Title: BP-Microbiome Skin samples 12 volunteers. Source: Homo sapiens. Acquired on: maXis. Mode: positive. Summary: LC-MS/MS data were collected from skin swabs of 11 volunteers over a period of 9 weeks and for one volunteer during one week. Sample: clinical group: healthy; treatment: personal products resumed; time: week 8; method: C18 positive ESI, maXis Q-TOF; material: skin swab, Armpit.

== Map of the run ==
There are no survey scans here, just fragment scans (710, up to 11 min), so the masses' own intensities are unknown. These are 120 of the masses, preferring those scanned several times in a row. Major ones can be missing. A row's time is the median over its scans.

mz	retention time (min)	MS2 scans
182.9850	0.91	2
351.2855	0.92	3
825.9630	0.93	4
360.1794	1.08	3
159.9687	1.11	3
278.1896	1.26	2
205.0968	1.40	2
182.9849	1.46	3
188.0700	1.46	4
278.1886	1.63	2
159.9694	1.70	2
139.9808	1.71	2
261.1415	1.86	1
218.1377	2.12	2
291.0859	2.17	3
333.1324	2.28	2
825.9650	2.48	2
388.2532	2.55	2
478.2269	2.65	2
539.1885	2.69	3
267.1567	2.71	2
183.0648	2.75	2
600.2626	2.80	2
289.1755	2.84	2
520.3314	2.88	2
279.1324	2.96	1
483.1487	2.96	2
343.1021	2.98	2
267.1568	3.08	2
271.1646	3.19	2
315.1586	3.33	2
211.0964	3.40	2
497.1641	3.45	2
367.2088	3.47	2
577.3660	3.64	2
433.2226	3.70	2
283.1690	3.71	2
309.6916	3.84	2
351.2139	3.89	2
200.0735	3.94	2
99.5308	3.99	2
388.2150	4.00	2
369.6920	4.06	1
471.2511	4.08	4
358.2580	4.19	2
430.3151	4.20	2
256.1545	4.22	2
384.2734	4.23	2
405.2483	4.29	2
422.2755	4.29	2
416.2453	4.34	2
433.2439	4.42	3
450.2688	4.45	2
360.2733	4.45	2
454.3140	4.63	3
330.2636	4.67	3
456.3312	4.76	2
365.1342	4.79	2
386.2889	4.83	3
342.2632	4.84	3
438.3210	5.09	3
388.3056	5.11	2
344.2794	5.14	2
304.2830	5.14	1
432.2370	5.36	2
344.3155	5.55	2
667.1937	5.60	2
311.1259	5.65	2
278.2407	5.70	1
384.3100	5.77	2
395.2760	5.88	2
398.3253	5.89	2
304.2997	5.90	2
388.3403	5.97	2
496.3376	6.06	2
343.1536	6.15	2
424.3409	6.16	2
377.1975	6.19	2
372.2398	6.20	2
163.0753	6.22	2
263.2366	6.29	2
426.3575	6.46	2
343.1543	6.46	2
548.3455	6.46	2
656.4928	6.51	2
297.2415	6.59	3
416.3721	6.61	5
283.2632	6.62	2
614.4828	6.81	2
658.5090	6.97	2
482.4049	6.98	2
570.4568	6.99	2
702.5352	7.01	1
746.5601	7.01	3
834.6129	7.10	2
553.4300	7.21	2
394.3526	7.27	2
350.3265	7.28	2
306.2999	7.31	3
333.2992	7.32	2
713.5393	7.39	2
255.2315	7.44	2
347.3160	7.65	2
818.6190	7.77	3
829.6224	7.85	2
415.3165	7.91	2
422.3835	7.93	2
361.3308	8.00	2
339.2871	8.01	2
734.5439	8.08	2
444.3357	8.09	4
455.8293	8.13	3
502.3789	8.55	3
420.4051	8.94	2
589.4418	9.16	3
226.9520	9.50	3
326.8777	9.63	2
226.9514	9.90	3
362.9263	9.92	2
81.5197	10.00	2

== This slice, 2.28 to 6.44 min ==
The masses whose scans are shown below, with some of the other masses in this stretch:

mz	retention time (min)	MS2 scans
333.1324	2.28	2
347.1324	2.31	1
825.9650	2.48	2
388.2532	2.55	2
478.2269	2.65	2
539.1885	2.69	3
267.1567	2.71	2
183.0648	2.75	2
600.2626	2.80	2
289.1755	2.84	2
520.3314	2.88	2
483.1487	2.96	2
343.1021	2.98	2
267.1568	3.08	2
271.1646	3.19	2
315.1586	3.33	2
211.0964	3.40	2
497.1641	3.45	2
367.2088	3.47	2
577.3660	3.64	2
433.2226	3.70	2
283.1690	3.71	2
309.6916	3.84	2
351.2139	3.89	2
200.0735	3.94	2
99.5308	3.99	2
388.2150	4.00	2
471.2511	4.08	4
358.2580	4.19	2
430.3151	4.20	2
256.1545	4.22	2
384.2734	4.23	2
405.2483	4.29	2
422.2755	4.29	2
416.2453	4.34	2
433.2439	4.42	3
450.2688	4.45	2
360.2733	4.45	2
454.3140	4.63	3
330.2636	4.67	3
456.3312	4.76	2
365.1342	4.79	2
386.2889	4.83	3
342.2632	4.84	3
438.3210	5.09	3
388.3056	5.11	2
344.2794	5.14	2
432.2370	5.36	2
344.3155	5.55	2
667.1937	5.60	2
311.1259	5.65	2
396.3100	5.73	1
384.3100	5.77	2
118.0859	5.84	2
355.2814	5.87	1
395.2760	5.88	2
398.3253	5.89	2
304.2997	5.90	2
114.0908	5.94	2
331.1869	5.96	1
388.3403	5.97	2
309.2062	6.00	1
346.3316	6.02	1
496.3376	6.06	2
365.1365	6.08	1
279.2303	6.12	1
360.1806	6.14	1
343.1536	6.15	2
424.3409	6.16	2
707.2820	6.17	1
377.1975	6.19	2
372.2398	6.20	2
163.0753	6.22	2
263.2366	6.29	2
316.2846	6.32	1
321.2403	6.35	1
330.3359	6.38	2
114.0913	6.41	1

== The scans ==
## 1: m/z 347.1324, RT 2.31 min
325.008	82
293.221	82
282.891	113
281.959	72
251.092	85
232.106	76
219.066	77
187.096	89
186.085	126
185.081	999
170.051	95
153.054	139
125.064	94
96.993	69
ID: C15H23O9+; most likely C15H22O9 as [M+H]+. No structure assigned. Confidence 0.93.
Peak formulas, by exact mass: m/z 153.054 C8H9O3+ loss of C7H14O6; m/z 185.081 C9H13O4+ loss of C6H10O5; m/z 187.096 C9H15O4+ loss of C6H8O5; m/z 219.066 C12H11O4+; m/z 251.092 C13H15O5+

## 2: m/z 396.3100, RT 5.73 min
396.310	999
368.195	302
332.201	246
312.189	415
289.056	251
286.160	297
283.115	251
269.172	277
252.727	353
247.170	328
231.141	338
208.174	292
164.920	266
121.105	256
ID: Best ion formula, uncertain: C23H42NO4+. A better scan would help confirm this. Much of the strong signal is not assigned to this ion.

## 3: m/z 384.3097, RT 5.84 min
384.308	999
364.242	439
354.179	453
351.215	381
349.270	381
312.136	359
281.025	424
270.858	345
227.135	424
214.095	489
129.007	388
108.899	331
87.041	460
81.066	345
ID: Best ion formula, uncertain: C22H42NO4+. A better scan would help confirm this. Much of the strong signal is not assigned to this ion.

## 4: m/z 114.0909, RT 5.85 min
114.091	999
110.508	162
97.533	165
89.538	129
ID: The ion is C6H12NO+. A better scan would help confirm this.

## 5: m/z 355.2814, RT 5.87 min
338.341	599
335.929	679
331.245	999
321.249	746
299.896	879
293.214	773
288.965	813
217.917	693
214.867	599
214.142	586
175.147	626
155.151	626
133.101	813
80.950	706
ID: The ion is C21H39O4+. A better scan would help confirm this. Much of the strong signal is not assigned to this ion.

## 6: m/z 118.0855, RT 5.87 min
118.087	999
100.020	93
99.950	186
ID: Best ion formula, uncertain: C5H12NO2+. A better scan would help confirm this.

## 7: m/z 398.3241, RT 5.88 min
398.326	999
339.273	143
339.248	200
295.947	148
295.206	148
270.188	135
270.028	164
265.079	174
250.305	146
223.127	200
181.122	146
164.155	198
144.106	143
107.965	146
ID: Best ion formula, uncertain: C23H44NO4+. A better scan would help confirm this. Much of the strong signal is not assigned to this ion.

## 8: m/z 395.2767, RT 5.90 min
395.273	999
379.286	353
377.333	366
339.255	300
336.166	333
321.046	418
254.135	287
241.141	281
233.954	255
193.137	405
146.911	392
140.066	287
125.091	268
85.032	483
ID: Best ion formula, uncertain: C21H40NaO5+. Another ion of the same compound would help confirm this. Much of the strong signal is not assigned to this ion.

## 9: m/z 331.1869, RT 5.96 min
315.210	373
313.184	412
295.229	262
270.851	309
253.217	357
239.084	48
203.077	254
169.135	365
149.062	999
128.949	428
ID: Best ion formula, uncertain: C18H28NaO4+. Another ion of the same compound would help confirm this. Much of the strong signal is not assigned to this ion.

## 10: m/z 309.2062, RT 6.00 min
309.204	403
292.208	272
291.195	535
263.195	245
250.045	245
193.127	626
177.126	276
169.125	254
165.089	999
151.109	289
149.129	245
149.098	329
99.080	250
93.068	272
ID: The ion is C18H29O4+.

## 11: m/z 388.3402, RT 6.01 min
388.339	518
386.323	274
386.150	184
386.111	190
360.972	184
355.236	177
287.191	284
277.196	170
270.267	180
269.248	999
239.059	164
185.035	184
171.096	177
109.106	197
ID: Best ion formula, uncertain: C22H46NO4+. A better scan would help confirm this. Much of the strong signal is not assigned to this ion.

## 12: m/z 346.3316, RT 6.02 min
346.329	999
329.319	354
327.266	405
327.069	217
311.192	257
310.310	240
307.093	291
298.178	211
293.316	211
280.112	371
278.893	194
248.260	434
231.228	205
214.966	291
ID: The ion is C20H44NO3+. A better scan would help confirm this. Much of the strong signal is not assigned to this ion.

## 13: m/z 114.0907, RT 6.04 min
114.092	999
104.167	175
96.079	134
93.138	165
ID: The ion is C6H12NO+. A better scan would help confirm this.

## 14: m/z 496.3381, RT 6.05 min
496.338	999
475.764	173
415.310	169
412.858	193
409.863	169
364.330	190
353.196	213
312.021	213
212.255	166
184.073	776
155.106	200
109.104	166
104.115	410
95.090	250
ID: The ion is C24H51NO7P+. A better scan would help confirm this.

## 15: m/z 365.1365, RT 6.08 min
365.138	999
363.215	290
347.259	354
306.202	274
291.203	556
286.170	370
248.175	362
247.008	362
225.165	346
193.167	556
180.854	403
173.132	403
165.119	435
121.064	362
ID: Best ion formula, uncertain: C20H22NaO5+. Another ion of the same compound would help confirm this. Much of the strong signal is not assigned to this ion.

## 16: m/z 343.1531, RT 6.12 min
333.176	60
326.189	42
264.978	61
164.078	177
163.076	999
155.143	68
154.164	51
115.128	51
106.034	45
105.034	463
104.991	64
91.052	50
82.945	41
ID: Tentatively Di(propylene glycol) dibenzoate, CC(COCC(C)OC(=O)c1ccccc1)OC(=O)c1ccccc1 (C20H22O5, [M+H]+). A better scan would help confirm this. Confidence 0.56.
Peak formulas, by exact mass: m/z 105.034 C7H5O+; m/z 163.076 C10H11O2+ loss of C10H12O3
Ranked candidates for C20H22O5 [M+H]+: Di(propylene glycol) dibenzoate, CC(COCC(C)OC(=O)c1ccccc1)OC(=O)c1ccccc1, p=56%; 2-(2-benzoyloxypropoxy)propyl benzoate, CC(COC(=O)c1ccccc1)OCC(C)OC(=O)c1ccccc1, p=7%; 3-(3-benzoyloxypropoxy)propyl benzoate, O=C(OCCCOCCCOC(=O)c1ccccc1)c1ccccc1, p=5%; other, p=32%

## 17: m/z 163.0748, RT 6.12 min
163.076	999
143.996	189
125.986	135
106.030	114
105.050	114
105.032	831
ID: The ion is C10H11O2+. A better scan would help confirm this. Much of the strong signal is not assigned to this ion.

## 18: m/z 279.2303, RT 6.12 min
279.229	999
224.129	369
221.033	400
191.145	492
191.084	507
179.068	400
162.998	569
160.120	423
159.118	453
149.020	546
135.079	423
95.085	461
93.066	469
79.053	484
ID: Best ion formula, uncertain: C18H31O2+. A better scan would help confirm this. Much of the strong signal is not assigned to this ion.

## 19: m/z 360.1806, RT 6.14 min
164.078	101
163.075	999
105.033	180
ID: Comes out with scan 16, and together they fit one molecule, C20H22O5, as [M+H]+ there and [M+NH4]+ here. That would make the ion C20H26NO5+.
Peak formulas, by exact mass: m/z 105.033 C7H5O+; m/z 163.075 C10H11O2+ loss of C10H15NO3

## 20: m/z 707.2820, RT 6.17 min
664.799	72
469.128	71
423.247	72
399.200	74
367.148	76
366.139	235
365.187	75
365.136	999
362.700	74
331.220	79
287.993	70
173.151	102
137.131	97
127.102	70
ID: Comes out with scan 16, and together they fit one molecule, C20H22O5, as [M+H]+ there and [2M+Na]+ here. Tentatively Di(propylene glycol) dibenzoate, CC(COCC(C)OC(=O)c1ccccc1)OC(=O)c1ccccc1 or a related isomer (C20H22O5, [2M+Na]+). Another ion of the same compound would help confirm this. Confidence 0.53.
Peak formulas, by exact mass: m/z 423.247 C25H36NaO4+

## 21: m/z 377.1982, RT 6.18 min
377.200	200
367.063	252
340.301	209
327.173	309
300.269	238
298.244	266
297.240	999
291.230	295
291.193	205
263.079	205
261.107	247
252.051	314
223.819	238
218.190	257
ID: Best ion formula, uncertain: C16H34NaO6S+. Another ion of the same compound would help confirm this. Much of the strong signal is not assigned to this ion.

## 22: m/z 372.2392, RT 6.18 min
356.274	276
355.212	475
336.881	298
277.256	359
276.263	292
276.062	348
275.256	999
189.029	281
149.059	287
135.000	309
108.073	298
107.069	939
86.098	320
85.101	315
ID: The ion is C16H38NO6S+. A better scan would help confirm this.

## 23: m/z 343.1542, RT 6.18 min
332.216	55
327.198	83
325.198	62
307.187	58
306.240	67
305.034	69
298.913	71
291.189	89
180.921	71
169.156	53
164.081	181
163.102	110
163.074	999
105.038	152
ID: Tentatively Di(propylene glycol) dibenzoate, CC(COCC(C)OC(=O)c1ccccc1)OC(=O)c1ccccc1 (C20H22O5, [M+H]+). Confidence 0.57. Likely class: Benzene and substituted derivatives. A better scan would help confirm this.
Peak formulas, by exact mass: m/z 163.074 C10H11O2+ loss of C10H12O3
Ranked candidates for C20H22O5 [M+H]+: Di(propylene glycol) dibenzoate, CC(COCC(C)OC(=O)c1ccccc1)OC(=O)c1ccccc1, p=57%; 2-(2-benzoyloxypropoxy)propyl benzoate, CC(COC(=O)c1ccccc1)OCC(C)OC(=O)c1ccccc1, p=10%; 3-(3-benzoyloxypropoxy)propyl benzoate, O=C(OCCCOCCCOC(=O)c1ccccc1)c1ccccc1, p=9%; 2-(1-benzoyloxypropan-2-yloxy)propyl benzoate, CC(COC(=O)c1ccccc1)OC(C)COC(=O)c1ccccc1, p=8%; other, p=16%

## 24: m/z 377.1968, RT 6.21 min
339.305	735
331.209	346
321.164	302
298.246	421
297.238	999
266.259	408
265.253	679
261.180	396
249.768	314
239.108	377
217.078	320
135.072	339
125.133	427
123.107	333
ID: Best ion formula, uncertain: C21H29O6+. Another ion of the same compound would help confirm this. Much of the strong signal is not assigned to this ion.

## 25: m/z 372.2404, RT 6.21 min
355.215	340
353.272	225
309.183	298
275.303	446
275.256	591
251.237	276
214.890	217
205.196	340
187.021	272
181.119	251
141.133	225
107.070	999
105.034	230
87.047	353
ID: The ion is C16H38NO6S+. A better scan would help confirm this.

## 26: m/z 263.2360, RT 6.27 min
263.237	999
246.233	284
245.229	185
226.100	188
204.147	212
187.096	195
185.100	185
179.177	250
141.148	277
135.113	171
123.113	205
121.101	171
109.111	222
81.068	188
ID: Best ion formula, uncertain: C18H31O+. Much of the strong signal is not assigned to this ion.

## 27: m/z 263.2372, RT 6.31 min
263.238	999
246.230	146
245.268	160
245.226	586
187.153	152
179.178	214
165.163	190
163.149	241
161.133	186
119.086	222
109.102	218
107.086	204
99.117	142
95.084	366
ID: The ion is C18H31O+.

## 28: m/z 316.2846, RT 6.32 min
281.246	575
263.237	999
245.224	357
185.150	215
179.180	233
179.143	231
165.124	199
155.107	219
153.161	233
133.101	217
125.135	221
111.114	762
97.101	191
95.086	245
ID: Best ion formula, uncertain: C18H38NO3+. Much of the strong signal is not assigned to this ion.

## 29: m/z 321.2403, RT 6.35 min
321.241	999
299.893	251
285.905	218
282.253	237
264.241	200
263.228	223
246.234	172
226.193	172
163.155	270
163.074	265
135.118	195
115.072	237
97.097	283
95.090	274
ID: The ion is C18H34NaO3+. Another ion of the same compound would help confirm this.

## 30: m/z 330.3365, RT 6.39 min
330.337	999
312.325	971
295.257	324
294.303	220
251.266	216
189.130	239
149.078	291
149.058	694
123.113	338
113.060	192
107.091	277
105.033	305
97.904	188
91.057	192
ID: Best ion formula, uncertain: C20H44NO2+.

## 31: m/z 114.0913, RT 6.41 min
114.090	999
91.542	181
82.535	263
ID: Best ion formula, uncertain: C6H12NO+. A better scan would help confirm this.

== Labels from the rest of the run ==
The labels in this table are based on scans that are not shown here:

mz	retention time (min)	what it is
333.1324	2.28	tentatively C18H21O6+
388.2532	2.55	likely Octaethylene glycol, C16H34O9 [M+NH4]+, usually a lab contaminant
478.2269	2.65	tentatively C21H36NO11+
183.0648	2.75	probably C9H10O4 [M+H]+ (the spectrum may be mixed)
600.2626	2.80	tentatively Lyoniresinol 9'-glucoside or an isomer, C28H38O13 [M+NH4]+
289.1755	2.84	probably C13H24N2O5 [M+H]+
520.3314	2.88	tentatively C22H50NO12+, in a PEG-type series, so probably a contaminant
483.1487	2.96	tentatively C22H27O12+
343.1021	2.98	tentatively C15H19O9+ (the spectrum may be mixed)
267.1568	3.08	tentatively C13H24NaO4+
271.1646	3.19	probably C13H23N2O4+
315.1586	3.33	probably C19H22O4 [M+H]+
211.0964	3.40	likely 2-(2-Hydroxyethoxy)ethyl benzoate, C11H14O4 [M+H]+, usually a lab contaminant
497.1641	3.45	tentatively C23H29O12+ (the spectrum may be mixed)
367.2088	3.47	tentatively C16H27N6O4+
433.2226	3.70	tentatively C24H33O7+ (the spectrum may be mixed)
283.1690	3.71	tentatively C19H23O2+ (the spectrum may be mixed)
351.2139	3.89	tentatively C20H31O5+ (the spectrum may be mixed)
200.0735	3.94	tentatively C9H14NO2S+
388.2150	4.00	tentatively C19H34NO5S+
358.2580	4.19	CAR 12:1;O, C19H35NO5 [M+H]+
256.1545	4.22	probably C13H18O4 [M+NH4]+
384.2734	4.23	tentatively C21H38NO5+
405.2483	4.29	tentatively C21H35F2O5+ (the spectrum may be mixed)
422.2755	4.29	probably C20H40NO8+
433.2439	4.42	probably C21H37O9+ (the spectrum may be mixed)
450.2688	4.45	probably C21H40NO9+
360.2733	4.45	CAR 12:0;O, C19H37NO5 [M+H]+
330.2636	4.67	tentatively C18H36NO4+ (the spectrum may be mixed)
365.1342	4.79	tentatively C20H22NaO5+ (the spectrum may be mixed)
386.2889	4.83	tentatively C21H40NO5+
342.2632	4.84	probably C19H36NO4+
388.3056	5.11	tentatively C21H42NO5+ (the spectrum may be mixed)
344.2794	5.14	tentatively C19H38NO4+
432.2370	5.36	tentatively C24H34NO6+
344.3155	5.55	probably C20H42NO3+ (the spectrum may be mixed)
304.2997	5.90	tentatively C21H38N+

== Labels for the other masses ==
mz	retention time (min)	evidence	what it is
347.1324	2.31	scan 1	probably C15H22O9 [M+H]+
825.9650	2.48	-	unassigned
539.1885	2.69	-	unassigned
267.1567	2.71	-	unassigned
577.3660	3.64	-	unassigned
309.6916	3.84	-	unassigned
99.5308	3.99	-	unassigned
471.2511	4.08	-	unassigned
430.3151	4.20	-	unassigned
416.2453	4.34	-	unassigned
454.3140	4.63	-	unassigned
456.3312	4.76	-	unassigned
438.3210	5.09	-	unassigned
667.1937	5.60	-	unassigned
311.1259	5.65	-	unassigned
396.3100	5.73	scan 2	tentatively C23H42NO4+ (the spectrum may be mixed)
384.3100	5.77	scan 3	tentatively C22H42NO4+ (the spectrum may be mixed)
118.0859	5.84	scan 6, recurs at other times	tentatively C5H12NO2+ (perhaps background, or a peak's tail)
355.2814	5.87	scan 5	probably C21H39O4+ (the spectrum may be mixed)
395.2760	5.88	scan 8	tentatively C21H40NaO5+ (the spectrum may be mixed)
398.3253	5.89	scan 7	tentatively C23H44NO4+ (the spectrum may be mixed)
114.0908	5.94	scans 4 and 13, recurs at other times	probably C6H12NO+ (perhaps background, or a peak's tail)
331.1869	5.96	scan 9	tentatively C18H28NaO4+ (the spectrum may be mixed)
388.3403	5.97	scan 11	tentatively C22H46NO4+ (the spectrum may be mixed)
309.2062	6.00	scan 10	probably C18H29O4+
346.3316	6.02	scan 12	probably C20H44NO3+ (the spectrum may be mixed)
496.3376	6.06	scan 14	probably C24H51NO7P+
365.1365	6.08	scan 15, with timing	probably [M+Na]+ of the molecule that gives 343.1536 (tentatively Di(propylene glycol) dibenzoate), usually a lab contaminant
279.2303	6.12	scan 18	tentatively C18H31O2+ (the spectrum may be mixed)
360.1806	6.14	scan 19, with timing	probably [M+NH4]+ of the molecule that gives 343.1536 (tentatively Di(propylene glycol) dibenzoate), usually a lab contaminant
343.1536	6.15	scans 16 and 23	tentatively Di(propylene glycol) dibenzoate, C20H22O5 [M+H]+, usually a lab contaminant
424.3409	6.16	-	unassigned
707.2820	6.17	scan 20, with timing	probably [2M+Na]+ of the molecule that gives 343.1536 (tentatively Di(propylene glycol) dibenzoate), usually a lab contaminant
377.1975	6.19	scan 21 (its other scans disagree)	tentatively C16H34NaO6S+ (the spectrum may be mixed)
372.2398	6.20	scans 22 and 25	probably C16H38NO6S+
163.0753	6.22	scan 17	probably C10H11O2+ (the spectrum may be mixed)
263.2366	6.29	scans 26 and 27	tentatively C18H31O+ (the spectrum may be mixed)
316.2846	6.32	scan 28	tentatively C18H38NO3+ (the spectrum may be mixed)
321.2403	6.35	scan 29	probably C18H34NaO3+
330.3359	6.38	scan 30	tentatively C20H44NO2+
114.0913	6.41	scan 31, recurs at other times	tentatively C6H12NO+ (perhaps background, or a peak's tail)

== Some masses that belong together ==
- At 6.15 min, 4 masses probably come from one molecule, tentatively Di(propylene glycol) dibenzoate (C20H22O5), usually a lab contaminant: 343.1536 [M+H]+, 365.1365 [M+Na]+, 360.1806 [M+NH4]+ and 707.2820 [2M+Na]+.